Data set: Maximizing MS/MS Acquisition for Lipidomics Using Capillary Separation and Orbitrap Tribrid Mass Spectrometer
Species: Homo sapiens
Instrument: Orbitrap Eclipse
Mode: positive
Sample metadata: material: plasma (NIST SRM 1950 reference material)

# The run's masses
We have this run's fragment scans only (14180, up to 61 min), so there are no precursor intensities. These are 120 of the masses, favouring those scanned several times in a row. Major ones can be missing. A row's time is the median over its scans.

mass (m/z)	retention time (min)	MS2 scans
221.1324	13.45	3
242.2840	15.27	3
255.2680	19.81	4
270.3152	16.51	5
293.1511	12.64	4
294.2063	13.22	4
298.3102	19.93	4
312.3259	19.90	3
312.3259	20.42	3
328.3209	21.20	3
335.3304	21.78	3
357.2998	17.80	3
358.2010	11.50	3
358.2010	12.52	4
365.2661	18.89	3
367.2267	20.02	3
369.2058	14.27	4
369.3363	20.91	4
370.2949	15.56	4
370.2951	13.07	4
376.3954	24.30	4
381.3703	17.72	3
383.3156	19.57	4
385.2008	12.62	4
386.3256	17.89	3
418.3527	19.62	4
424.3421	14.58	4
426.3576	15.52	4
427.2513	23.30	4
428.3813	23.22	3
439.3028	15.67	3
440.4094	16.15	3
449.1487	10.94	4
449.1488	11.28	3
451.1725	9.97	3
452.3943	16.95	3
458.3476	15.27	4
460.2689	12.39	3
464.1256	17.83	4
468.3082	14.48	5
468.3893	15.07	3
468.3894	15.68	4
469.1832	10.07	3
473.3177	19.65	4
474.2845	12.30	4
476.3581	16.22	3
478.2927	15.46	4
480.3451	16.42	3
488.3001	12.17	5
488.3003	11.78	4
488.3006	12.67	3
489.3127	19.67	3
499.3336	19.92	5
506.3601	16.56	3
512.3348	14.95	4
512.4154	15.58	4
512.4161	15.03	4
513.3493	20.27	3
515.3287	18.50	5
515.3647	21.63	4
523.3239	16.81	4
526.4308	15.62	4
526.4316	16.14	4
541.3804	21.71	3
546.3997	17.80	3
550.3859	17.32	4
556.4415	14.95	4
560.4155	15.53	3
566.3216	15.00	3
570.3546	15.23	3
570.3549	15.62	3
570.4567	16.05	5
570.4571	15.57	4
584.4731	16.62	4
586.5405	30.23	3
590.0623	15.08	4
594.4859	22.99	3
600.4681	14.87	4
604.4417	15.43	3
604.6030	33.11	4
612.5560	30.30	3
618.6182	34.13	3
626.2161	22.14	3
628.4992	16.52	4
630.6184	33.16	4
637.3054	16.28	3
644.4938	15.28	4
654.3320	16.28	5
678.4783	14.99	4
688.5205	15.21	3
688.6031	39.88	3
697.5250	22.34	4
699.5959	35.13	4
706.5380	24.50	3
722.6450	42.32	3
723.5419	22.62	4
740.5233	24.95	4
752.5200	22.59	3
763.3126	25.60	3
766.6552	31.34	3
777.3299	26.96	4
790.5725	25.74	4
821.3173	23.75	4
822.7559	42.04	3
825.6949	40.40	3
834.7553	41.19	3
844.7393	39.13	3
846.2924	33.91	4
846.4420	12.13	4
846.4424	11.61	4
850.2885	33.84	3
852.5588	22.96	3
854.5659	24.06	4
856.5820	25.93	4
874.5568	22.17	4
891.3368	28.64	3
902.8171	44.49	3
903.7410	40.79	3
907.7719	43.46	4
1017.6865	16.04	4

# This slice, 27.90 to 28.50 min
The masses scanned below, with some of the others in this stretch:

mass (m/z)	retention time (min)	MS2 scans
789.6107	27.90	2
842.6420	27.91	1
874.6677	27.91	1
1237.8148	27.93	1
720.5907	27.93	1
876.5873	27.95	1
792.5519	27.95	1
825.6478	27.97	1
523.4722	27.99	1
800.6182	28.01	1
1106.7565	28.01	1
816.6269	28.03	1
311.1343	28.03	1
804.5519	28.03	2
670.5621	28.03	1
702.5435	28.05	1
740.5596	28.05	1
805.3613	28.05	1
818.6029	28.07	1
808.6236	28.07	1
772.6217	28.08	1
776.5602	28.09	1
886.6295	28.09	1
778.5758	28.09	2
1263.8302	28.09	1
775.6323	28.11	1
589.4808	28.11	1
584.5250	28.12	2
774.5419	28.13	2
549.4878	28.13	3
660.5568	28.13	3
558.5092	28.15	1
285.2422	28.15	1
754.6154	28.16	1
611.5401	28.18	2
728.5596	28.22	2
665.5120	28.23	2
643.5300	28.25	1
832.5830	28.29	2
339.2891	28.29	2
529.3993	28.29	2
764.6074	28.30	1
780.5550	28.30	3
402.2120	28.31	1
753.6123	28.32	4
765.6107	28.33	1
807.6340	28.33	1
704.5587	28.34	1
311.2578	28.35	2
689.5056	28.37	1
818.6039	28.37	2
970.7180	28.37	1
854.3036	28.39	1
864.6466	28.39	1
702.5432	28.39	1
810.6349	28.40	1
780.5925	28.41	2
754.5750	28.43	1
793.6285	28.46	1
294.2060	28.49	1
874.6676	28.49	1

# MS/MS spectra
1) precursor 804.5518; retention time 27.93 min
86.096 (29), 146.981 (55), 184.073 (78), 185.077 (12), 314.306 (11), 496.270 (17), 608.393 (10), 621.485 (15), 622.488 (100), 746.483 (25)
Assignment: Tentative composition C46H79NO8P+.

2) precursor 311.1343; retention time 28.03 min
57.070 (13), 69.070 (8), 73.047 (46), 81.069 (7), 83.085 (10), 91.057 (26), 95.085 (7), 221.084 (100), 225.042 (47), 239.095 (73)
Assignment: Reads as siloxane background ion. Estimated probability 0.95.

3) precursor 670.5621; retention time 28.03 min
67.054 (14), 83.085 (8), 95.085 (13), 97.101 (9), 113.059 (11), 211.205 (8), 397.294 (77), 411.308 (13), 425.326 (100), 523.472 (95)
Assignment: Tentative composition C39H76NO7+.
Annotated peaks: m/z 67.054 C5H7+; m/z 83.085 C6H11+; m/z 95.085 C7H11+; m/z 97.101 C7H13+; m/z 113.059 C6H9O2+; m/z 211.205 C14H27O+; m/z 397.294 C23H41O5+; m/z 411.308 C24H43O5+; m/z 425.326 C25H45O5+; m/z 523.472 C33H63O4+

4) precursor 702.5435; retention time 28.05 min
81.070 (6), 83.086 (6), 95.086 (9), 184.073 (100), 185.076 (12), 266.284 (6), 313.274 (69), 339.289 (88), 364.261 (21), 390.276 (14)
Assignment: Ion formula C39H77NO7P+; adduct and structure open. Estimated probability 1.00. Likely class: Glycerophospholipids.
Annotated peaks: m/z 81.070 C6H9+; m/z 83.086 C6H11+; m/z 95.086 C7H11+; m/z 184.073 C5H15NO4P+; m/z 266.284 C18H36N+; m/z 313.274 C19H37O3+; m/z 339.289 C21H39O3+; m/z 390.276 C20H41NO4P+

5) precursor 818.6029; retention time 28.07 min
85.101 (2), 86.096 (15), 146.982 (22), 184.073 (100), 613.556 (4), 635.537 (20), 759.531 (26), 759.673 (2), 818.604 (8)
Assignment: Likely formula C48H84NO7P ([M+H]+, ion C48H85NO7P+). Estimated probability 0.84. Likely class: Glycerophospholipids.
Annotated peaks: m/z 86.096 C5H12N+; m/z 184.073 C5H15NO4P+; m/z 759.531 C45H76O7P+ (C3H9N lost); m/z 818.604 C48H85NO7P+ (precursor)

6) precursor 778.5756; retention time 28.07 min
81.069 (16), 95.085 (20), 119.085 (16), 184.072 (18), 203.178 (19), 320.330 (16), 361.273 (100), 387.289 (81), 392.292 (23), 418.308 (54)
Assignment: Ion formula C45H81NO7P+; adduct and structure open. Estimated probability 1.00. Likely class: Glycerophospholipids.
Annotated peaks: m/z 81.069 C6H9+; m/z 95.085 C7H11+; m/z 119.085 C9H11+; m/z 184.072 C5H15NO4P+; m/z 203.178 C15H23+; m/z 320.330 C22H42N+; m/z 361.273 C23H37O3+; m/z 387.289 C25H39O3+; m/z 392.292 C20H43NO4P+

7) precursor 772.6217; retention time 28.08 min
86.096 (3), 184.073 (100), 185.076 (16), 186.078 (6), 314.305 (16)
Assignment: [M+H]+ of PC O-36:2, C44H86NO7P (rule-based lipid annotation).
Annotated peaks: m/z 184.073 C5H15NO4P+; m/z 314.305 C19H40NO2+

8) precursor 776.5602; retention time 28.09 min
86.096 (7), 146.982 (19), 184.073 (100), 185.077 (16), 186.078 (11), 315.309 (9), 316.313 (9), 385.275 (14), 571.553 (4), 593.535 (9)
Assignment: Tentative composition C45H79NO7P+. A better scan would help confirm this. Estimated probability 0.69.
Annotated peaks: m/z 86.096 C5H12N+; m/z 184.073 C5H15NO4P+; m/z 385.275 C28H35N+•

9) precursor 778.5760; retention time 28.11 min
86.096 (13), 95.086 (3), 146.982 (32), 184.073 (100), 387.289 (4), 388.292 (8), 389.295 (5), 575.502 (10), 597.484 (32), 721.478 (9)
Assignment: Probably PE O-40:6, C45H80NO7P, as [M+H]+. A better scan would help confirm this. Estimated probability 0.80.
Annotated peaks: m/z 86.096 C5H12N+; m/z 184.073 C5H15NO4P+; m/z 575.502 C37H67O4+

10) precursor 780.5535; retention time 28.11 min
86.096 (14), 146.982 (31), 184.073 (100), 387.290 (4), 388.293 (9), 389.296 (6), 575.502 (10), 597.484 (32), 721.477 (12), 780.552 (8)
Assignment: Ion formula C42H80NNaO8P+; adduct and structure open. Estimated probability 0.99. Likely class: Glycerophospholipids.
Annotated peaks: m/z 86.096 C5H12N+; m/z 146.982 C2H5NaO4P+; m/z 387.290 C25H39O3+; m/z 388.293 C19H44NNaO3P+; m/z 575.502 C37H67O4+; m/z 721.477 C39H71NaO8P+ (C3H9N lost); m/z 780.552 C42H80NNaO8P+ (precursor)

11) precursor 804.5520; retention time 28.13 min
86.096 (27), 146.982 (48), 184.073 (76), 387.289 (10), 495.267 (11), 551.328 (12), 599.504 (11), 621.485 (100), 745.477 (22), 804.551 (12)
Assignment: Tentative composition C44H80NNaO8P+. Estimated probability 0.62. Likely class: Glycerophospholipids.
Annotated peaks: m/z 86.096 C5H12N+; m/z 146.982 C2H5NaO4P+; m/z 387.289 C25H39O3+; m/z 745.477 C41H71NaO8P+ (C3H9N lost); m/z 804.551 C44H80NNaO8P+ (precursor)

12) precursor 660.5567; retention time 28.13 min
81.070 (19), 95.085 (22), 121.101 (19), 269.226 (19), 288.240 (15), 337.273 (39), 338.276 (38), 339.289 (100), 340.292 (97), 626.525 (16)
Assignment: Tentative composition C41H74NO5+.
Annotated peaks: m/z 81.070 C6H9+; m/z 95.085 C7H11+; m/z 121.101 C9H13+; m/z 269.226 C20H29+; m/z 337.273 C21H37O3+; m/z 339.289 C21H39O3+; m/z 626.525 C41H70O4+•

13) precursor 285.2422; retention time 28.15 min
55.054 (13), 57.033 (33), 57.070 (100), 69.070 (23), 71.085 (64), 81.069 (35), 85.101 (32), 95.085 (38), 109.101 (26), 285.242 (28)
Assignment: Ion formula C17H33O3+; adduct and structure open. Estimated probability 1.00. Likely class: Glycerolipids. May be an in-source fragment.
Annotated peaks: m/z 55.054 C4H7+; m/z 57.033 C3H5O+; m/z 57.070 C4H9+; m/z 69.070 C5H9+; m/z 71.085 C5H11+; m/z 81.069 C6H9+; m/z 85.101 C6H13+; m/z 95.085 C7H11+; m/z 109.101 C8H13+; m/z 285.242 C17H33O3+ (precursor)

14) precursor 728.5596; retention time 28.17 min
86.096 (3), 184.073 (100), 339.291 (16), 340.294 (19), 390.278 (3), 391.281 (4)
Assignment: Ion formula C41H79NO7P+; adduct and structure open. Estimated probability 0.98. Likely class: Glycerophospholipids.
Annotated peaks: m/z 184.073 C5H15NO4P+; m/z 339.291 C24H37N+•

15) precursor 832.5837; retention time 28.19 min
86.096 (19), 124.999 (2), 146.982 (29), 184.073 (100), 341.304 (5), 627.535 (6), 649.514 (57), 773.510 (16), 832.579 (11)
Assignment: Tentative composition C46H84NNaO8P+. Estimated probability 0.61. Likely class: Glycerophospholipids.
Annotated peaks: m/z 86.096 C5H12N+; m/z 146.982 C2H5NaO4P+; m/z 341.304 C21H41O3+; m/z 832.579 C46H84NNaO8P+ (precursor)

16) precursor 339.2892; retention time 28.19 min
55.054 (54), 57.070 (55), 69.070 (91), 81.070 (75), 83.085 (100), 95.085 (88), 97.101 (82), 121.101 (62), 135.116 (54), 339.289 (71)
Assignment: Ion formula C21H39O3+; adduct and structure open. Estimated probability 1.00. Likely class: Glycerolipids. May be an in-source fragment.
Annotated peaks: m/z 55.054 C4H7+; m/z 57.070 C4H9+; m/z 69.070 C5H9+; m/z 81.070 C6H9+; m/z 83.085 C6H11+; m/z 95.085 C7H11+; m/z 97.101 C7H13+; m/z 121.101 C9H13+; m/z 135.116 C10H15+; m/z 339.289 C21H39O3+ (precursor)

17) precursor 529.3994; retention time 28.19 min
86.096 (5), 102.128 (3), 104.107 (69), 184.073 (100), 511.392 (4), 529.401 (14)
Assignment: Level 4: C32H53N2O4+.
Annotated peaks: m/z 86.096 C5H12N+; m/z 104.107 C5H14NO+; m/z 529.401 C32H53N2O4+ (precursor)

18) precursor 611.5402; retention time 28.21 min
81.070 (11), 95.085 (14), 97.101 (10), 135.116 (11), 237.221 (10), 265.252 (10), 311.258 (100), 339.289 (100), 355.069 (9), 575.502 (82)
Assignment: Tentative composition C41H71O3+. A better scan would help confirm this. Estimated probability 0.71.
Annotated peaks: m/z 81.070 C6H9+; m/z 95.085 C7H11+; m/z 97.101 C7H13+; m/z 135.116 C10H15+; m/z 237.221 C16H29O+; m/z 265.252 C18H33O+; m/z 311.258 C19H35O3+; m/z 339.289 C21H39O3+

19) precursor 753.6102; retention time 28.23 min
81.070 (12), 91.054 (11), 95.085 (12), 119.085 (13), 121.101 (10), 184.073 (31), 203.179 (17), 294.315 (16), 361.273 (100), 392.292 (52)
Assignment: Small ions: 121.101 C9H13+, 119.085 C9H11+, 95.085 C7H11+, 91.054 C7H7+, 81.070 C6H9+. No confident formula. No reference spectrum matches.

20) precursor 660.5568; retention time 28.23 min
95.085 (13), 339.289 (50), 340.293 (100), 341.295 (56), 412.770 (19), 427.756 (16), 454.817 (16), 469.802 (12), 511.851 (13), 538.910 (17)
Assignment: Ion formula C41H74NO5+; adduct and structure open. Some main peaks are unassigned, so the spectrum may be mixed.

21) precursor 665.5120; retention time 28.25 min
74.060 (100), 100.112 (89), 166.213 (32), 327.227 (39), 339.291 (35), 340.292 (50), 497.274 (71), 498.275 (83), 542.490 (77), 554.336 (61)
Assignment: Ion formula C41H70NaO5+; adduct and structure open. This ion alone may not settle the call. Some main peaks are unassigned, so the spectrum may be mixed.

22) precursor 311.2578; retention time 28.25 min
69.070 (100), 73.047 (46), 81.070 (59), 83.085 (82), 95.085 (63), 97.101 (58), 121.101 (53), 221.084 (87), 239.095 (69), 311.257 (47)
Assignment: Ion formula C19H35O3+; adduct and structure open. Estimated probability 1.00. Likely class: Glycerolipids.
Annotated peaks: m/z 69.070 C5H9+; m/z 81.070 C6H9+; m/z 83.085 C6H11+; m/z 95.085 C7H11+; m/z 97.101 C7H13+; m/z 121.101 C9H13+; m/z 311.257 C19H35O3+ (precursor)

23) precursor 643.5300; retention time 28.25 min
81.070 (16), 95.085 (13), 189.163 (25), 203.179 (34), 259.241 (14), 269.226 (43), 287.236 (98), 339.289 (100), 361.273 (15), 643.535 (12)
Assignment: Likely formula C41H70O5 ([M+H]+, ion C41H71O5+). Estimated probability 0.96. Likely class: Glycerolipids.
Annotated peaks: m/z 81.070 C6H9+; m/z 95.085 C7H11+; m/z 189.163 C14H21+; m/z 203.179 C15H23+; m/z 259.241 C19H31+; m/z 269.226 C20H29+; m/z 287.236 C20H31O+; m/z 339.289 C21H39O3+; m/z 361.273 C23H37O3+; m/z 643.535 C41H71O5+ (precursor)

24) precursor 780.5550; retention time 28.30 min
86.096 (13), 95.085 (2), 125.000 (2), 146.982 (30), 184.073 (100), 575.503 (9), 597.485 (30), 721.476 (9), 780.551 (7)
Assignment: Probably PC 36:5, C44H78NO8P, as [M+H]+. Estimated probability 0.82.
Annotated peaks: m/z 86.096 C5H12N+; m/z 184.073 C5H15NO4P+; m/z 575.503 C37H67O4+; m/z 721.476 C41H70O8P+ (C3H9N lost); m/z 780.551 C44H79NO8P+ (precursor)

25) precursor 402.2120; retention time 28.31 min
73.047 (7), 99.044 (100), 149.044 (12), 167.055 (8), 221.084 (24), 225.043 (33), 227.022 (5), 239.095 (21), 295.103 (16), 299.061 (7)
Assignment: Reads as siloxane background ion. Estimated probability 0.95.

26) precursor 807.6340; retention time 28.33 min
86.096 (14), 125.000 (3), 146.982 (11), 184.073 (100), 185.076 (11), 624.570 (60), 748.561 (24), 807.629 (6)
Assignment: Ion formula C45H89N2NaO6P+; adduct and structure open. Estimated probability 0.97. Likely class: Sphingolipids.
Annotated peaks: m/z 86.096 C5H12N+; m/z 146.982 C2H5NaO4P+; m/z 624.570 C42H74NO2+; m/z 748.561 C42H80NNaO6P+ (C3H9N lost); m/z 807.629 C45H89N2NaO6P+ (precursor)

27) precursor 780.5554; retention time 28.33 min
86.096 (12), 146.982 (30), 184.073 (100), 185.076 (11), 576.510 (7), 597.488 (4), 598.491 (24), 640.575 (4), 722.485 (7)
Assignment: Probably PC 36:5, C44H78NO8P, as [M+H]+. A better scan would help confirm this. Estimated probability 0.76.
Annotated peaks: m/z 86.096 C5H12N+; m/z 184.073 C5H15NO4P+

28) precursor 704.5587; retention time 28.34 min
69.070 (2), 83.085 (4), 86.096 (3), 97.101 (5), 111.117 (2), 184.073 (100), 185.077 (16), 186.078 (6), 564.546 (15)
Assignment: Level 3: PC O-31:1 | C39H78NO7P | [M+H]+.
Annotated peaks: m/z 97.101 C7H13+; m/z 184.073 C5H15NO4P+

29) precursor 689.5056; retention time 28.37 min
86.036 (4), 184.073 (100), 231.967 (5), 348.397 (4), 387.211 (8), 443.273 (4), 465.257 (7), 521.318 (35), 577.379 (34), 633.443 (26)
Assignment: Neutral losses: C4H8 to 633.443. Tentative formulas, best first: C38H70N2NaO7+, score 0.08. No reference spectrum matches.

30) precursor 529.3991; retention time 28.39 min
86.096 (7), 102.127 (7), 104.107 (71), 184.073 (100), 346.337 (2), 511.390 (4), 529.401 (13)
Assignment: Tentative formulas, best first: C32H53N2O4+, score 0.77. Under C32H53N2O4+: assigned product ions: 104.107 C5H14NO+, 102.127 C6H16N+, 86.096 C5H12N+. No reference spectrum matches.

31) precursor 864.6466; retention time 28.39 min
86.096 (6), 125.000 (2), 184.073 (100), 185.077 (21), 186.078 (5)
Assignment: PC 42:5, C50H90NO8P, [M+H]+; phosphatidylcholine by its class-specific fragments.
Annotated peaks: m/z 86.096 C5H12N+; m/z 184.073 C5H15NO4P+

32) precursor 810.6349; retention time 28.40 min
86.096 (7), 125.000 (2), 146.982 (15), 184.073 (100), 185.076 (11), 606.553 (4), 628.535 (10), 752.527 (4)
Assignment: Ion formula C47H89NO7P+; adduct and structure open. Estimated probability 0.98. Likely class: Glycerophospholipids.
Annotated peaks: m/z 86.096 C5H12N+; m/z 184.073 C5H15NO4P+

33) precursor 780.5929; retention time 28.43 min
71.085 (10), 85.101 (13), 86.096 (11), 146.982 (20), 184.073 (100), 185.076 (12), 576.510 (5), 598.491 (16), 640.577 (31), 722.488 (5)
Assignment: Tentative composition C45H83NO7P+. Estimated probability 0.69.
Annotated peaks: m/z 71.085 C5H11+; m/z 85.101 C6H13+; m/z 86.096 C5H12N+; m/z 184.073 C5H15NO4P+; m/z 576.510 C33H71NO4P+; m/z 640.577 C39H79NO3P+

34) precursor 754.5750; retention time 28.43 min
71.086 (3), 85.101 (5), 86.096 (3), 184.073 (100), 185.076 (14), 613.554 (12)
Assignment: Formula only (level 4): ion C43H81NO7P+; adduct uncertain.
Annotated peaks: m/z 85.101 C6H13+; m/z 184.073 C5H15NO4P+; m/z 613.554 C41H73O3+

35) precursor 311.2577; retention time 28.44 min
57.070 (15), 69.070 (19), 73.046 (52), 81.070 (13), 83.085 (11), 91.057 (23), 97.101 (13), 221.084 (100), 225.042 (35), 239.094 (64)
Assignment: Ion formula C19H35O3+; adduct and structure open. Some main peaks are unassigned, so the spectrum may be mixed.

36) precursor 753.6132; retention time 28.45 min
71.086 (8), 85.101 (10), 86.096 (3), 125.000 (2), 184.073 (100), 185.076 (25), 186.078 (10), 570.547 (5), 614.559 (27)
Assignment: Small ions: 85.101 C6H13+, 71.086 C5H11+. No confident formula. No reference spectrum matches.

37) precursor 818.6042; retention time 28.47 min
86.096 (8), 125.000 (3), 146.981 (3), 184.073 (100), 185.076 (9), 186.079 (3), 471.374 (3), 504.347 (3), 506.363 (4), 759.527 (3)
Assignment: Likely formula C48H84NO7P ([M+H]+, ion C48H85NO7P+). Estimated probability 0.87. Likely class: Glycerophospholipids.
Annotated peaks: m/z 86.096 C5H12N+; m/z 184.073 C5H15NO4P+

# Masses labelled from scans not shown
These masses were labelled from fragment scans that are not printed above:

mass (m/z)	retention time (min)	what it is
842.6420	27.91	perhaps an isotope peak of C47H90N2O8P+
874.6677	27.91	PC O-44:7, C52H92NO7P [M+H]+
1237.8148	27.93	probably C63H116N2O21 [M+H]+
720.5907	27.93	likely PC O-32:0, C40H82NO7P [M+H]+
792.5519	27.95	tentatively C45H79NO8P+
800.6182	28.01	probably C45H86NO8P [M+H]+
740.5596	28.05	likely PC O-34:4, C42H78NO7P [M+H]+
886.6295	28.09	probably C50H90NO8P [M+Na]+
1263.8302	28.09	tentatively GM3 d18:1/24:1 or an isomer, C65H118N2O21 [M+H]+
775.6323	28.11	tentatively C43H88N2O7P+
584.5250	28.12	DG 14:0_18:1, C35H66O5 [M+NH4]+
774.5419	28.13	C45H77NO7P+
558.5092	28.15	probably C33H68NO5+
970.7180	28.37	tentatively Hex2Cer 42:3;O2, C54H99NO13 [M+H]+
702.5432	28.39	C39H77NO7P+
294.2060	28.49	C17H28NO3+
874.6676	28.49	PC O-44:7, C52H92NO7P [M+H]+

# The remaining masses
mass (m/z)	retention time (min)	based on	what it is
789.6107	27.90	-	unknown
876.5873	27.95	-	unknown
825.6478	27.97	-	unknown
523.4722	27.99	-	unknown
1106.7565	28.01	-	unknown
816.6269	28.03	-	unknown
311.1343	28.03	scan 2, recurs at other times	probably a siloxane background ion (perhaps background, or a peak's tail)
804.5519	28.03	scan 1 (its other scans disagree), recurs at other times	tentatively C46H79NO8P+ (perhaps background, or a peak's tail)
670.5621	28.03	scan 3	tentatively C39H76NO7+
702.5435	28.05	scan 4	C39H77NO7P+
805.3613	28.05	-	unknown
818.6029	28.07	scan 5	probably C48H84NO7P [M+H]+
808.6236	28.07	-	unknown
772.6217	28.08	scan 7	PC O-36:2, C44H86NO7P [M+H]+
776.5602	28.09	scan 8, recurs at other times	tentatively C45H79NO7P+ (perhaps background, or a peak's tail)
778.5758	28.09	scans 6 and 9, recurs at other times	likely PE O-40:6, C45H80NO7P [M+H]+ (perhaps background, or a peak's tail)
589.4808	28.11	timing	probably [M+Na]+ of the molecule that gives 584.5250 (DG 14:0_18:1)
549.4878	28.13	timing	probably [M+H-H2O]+ of the molecule that gives 584.5250 (DG 14:0_18:1)
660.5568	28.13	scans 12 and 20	tentatively C41H74NO5+
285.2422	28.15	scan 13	C17H33O3+
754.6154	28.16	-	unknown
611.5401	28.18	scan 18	tentatively C41H71O3+
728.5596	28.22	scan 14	C41H79NO7P+
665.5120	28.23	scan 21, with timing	probably [M+Na]+ of the molecule that gives 643.5300 (C41H70O5)
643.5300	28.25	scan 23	probably C41H70O5 [M+H]+
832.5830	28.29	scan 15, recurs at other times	tentatively C46H84NNaO8P+ (perhaps background, or a peak's tail)
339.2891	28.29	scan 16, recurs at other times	C21H39O3+ (perhaps background, or a peak's tail)
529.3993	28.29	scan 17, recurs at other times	C32H53N2O4+ (perhaps background, or a peak's tail)
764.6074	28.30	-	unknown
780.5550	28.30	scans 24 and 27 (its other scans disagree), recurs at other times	likely PC 36:5, C44H78NO8P [M+H]+ (perhaps background, or a peak's tail)
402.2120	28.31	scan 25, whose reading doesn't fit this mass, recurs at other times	unknown (perhaps background, or a peak's tail)
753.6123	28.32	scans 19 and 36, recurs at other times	unknown (perhaps background, or a peak's tail)
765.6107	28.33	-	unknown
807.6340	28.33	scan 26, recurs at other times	C45H89N2NaO6P+ (perhaps background, or a peak's tail)
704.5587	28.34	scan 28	PC O-31:1, C39H78NO7P [M+H]+
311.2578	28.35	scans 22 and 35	C19H35O3+
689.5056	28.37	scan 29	unknown
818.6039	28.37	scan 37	probably C48H84NO7P [M+H]+
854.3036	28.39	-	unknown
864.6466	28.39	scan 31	PC 42:5, C50H90NO8P [M+H]+
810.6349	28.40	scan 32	C47H89NO7P+
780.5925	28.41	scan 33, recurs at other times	tentatively C45H83NO7P+ (perhaps background, or a peak's tail)
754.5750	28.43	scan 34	C43H81NO7P+
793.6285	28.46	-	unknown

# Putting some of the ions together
- At 28.12 min, 3 masses probably come from one molecule, DG 14:0_18:1 (C35H66O5): 584.5250 [M+NH4]+, 589.4808 [M+Na]+ and 549.4878 [M+H-H2O]+.
- At 28.25 min, 2 masses probably come from one molecule, C41H70O5: 643.5300 [M+H]+ and 665.5120 [M+Na]+.